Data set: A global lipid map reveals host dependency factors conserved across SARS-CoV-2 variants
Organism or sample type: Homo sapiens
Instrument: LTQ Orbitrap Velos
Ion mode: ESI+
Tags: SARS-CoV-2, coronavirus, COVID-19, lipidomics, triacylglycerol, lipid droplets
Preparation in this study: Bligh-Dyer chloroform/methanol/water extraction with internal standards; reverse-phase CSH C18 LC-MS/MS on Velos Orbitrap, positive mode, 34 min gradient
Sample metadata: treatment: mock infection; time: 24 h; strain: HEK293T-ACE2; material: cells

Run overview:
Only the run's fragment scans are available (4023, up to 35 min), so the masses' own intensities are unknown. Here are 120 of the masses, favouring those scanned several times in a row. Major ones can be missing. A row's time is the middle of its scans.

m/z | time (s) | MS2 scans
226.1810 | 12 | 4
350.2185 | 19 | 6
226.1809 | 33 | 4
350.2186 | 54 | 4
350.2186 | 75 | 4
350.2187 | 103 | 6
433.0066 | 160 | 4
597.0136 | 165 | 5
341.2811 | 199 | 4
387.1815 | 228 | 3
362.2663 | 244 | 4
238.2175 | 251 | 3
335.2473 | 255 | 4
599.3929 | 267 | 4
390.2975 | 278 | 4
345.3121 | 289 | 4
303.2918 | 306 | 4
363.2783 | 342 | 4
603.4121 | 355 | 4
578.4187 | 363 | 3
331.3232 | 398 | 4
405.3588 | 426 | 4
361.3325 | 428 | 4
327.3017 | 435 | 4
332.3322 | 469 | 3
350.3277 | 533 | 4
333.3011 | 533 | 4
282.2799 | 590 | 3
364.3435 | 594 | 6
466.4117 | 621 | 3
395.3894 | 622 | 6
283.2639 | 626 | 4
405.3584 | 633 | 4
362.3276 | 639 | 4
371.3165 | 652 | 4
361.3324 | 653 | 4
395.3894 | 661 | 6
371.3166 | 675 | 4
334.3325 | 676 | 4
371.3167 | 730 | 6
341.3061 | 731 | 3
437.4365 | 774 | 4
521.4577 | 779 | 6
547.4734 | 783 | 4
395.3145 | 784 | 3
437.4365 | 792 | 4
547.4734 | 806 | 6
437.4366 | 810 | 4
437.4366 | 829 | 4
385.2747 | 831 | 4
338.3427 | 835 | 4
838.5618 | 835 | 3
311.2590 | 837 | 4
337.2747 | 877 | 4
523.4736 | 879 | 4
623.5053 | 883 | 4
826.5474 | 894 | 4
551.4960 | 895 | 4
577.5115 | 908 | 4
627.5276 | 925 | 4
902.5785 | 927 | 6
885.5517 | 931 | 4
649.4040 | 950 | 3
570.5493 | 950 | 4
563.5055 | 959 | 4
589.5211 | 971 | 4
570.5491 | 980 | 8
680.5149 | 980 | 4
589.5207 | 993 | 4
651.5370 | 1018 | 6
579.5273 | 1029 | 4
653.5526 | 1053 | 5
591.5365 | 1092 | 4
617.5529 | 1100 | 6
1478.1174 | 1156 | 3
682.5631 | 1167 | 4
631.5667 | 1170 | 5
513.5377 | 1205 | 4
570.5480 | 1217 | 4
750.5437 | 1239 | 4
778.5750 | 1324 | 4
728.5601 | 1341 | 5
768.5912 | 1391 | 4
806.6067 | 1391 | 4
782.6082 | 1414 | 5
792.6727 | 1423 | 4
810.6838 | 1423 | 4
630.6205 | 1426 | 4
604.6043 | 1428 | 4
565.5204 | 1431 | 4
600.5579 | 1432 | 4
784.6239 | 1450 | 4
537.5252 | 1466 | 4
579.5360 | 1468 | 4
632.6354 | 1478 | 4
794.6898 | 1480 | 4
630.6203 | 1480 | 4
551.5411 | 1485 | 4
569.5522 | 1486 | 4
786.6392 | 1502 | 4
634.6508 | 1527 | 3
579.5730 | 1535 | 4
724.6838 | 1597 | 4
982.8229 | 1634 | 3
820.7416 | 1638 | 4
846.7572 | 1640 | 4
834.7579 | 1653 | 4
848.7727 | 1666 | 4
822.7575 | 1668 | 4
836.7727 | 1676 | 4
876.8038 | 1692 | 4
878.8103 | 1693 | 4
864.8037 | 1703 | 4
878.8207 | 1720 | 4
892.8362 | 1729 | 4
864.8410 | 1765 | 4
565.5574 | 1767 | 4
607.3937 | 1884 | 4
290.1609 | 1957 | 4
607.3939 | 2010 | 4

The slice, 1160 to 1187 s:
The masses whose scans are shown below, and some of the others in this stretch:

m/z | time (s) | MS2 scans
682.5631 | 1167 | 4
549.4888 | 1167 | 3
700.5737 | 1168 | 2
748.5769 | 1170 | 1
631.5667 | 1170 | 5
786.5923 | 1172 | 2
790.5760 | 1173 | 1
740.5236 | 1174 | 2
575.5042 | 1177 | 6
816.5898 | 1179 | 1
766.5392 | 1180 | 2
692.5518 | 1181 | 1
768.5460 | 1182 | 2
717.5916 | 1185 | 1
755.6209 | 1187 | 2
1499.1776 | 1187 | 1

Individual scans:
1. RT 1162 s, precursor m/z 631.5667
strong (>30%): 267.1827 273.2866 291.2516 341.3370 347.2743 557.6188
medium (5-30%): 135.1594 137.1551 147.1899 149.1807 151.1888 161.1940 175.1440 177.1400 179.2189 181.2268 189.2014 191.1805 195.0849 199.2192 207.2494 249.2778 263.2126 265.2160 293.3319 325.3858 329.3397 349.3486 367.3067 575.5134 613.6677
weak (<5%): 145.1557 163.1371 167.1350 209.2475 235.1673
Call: Ion formula probably C41H75O4+. This scan alone may not settle the call. Some main peaks are unassigned, so the spectrum may be mixed.

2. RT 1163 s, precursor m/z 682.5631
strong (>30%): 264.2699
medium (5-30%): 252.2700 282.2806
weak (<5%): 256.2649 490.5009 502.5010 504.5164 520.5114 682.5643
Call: Peaks explained: 504.5164 C34H66NO+, 282.2806 C18H36NO+, 264.2699 C18H34N+, 252.2700 C17H34N+. Likely the lipid HexCer 34:1;O2 (C40H77NO8, [M+H-H2O]+).

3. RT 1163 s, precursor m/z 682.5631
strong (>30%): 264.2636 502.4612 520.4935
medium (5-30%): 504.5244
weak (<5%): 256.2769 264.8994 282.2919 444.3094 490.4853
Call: Ion formula C40H76NO7+; adduct and structure open. This scan alone may not settle the call.

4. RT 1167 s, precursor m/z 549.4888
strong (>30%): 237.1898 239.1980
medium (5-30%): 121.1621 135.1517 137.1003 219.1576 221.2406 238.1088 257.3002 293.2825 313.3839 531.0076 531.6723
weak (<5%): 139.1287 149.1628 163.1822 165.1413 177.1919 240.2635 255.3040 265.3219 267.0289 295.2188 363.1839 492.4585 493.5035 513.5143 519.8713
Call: Ion formula C35H65O4+; adduct and structure open. This scan alone may not settle the call. Some main peaks are unassigned, so the spectrum may be mixed.

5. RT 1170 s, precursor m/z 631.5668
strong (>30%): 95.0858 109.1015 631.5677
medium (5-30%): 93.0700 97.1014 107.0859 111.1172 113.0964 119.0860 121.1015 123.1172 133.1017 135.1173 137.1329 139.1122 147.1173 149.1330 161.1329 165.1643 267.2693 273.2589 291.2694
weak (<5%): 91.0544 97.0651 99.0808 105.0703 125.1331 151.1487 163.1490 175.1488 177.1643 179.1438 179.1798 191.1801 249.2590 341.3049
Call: C41H75O4+; most likely C41H76O5 as [M+H-H2O]+. No structure assigned. Class: Glycerolipids.

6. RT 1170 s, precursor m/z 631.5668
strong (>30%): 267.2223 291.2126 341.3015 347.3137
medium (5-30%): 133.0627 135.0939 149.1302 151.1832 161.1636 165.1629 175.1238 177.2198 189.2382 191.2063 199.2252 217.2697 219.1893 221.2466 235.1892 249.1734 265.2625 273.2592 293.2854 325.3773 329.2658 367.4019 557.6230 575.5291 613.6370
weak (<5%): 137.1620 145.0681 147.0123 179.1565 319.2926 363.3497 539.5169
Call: Ion formula probably C41H75O4+.

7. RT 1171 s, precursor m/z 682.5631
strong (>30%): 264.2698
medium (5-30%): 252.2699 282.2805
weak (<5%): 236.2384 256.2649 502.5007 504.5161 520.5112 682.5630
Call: Assigned product ions: 504.5161 C34H66NO+, 282.2805 C18H36NO+, 264.2698 C18H34N+, 252.2699 C17H34N+. Likely the lipid HexCer 34:1;O2 (C40H77NO8, [M+H-H2O]+).

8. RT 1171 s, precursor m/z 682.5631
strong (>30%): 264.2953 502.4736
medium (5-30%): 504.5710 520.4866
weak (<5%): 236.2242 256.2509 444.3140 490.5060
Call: Likely the lipid HexCer 34:1;O2 (C40H77NO8, [M+H-H2O]+). This scan alone may not settle the call.

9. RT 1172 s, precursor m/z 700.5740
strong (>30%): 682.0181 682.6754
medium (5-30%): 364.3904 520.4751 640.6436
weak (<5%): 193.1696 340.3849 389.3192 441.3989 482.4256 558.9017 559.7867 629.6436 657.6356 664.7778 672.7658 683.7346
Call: Ion formula probably C40H78NO8+. Some main peaks are unassigned, so the spectrum may be mixed.

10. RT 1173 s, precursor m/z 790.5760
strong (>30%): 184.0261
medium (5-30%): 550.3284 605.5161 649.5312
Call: Peaks explained: 649.5312 C40H74O4P+, 550.3284 C30H49NO6P+. Ion formula probably C46H81NO7P+. Some main peaks are unassigned, so the spectrum may be mixed.

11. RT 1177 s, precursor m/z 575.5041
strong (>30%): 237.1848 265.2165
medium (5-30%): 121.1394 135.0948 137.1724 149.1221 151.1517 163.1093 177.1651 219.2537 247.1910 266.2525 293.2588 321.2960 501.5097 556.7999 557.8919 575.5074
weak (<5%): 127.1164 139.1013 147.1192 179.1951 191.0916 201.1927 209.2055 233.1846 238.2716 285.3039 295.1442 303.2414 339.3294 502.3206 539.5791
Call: Assigned ions: 265.2165 C17H29O2+, 247.1910 C13H27O4+, 237.1848 C15H25O2+, 177.1651 C13H21+. Ion formula probably C37H67O4+.

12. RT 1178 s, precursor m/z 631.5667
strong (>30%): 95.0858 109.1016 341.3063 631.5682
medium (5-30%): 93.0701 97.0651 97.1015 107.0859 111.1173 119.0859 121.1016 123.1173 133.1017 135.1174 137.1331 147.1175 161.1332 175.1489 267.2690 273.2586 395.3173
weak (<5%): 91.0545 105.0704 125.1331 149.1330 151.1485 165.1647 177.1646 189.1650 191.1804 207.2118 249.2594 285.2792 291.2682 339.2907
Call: Assigned product ions: 341.3063 C21H41O3+, 161.1332 C12H17+, 123.1173 C9H15+, 109.1016 C8H13+, 97.1015 C7H13+, 95.0858 C7H11+. C41H75O4+; most likely C41H76O5 as [M+H-H2O]+. No structure assigned.

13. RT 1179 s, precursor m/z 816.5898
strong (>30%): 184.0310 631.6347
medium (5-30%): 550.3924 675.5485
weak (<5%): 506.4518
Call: Ion formula probably C48H83NO7P+. This scan alone may not settle the call.

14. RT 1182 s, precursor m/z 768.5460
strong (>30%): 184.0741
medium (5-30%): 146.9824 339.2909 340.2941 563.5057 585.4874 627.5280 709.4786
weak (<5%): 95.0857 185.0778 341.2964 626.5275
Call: Ion formula probably C43H77NO8P+. What was isolated is the M+2 isotope of that ion.

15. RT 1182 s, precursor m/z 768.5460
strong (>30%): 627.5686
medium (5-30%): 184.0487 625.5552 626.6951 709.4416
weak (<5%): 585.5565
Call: Ion formula C43H77NO8P+; adduct and structure open. Class: Glycerophospholipids. What was isolated is the M+2 isotope of that ion.

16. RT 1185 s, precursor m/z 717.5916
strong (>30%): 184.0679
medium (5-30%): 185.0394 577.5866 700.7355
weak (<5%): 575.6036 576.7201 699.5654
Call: Ion formula probably C40H82N2O6P+. This scan alone may not settle the call.

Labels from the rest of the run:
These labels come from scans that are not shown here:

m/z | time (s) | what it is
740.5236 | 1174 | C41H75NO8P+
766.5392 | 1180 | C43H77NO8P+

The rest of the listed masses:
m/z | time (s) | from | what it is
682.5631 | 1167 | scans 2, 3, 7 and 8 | likely HexCer 34:1;O2, C40H77NO8 [M+H-H2O]+
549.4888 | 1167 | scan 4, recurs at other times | probably C35H65O4+ (the spectrum may be mixed) (perhaps background, or a peak's tail)
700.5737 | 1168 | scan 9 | tentatively C40H78NO8+ (the spectrum may be mixed)
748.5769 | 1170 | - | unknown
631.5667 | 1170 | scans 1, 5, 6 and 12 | probably C41H76O5 [M+H-H2O]+
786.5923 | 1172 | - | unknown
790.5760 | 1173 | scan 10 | tentatively C46H81NO7P+ (the spectrum may be mixed)
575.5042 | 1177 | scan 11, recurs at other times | tentatively C37H67O4+ (perhaps background, or a peak's tail)
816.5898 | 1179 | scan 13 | tentatively C48H83NO7P+
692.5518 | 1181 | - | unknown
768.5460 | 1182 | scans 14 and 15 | perhaps an isotope peak of C43H77NO8P+
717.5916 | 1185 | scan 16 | tentatively C40H82N2O6P+
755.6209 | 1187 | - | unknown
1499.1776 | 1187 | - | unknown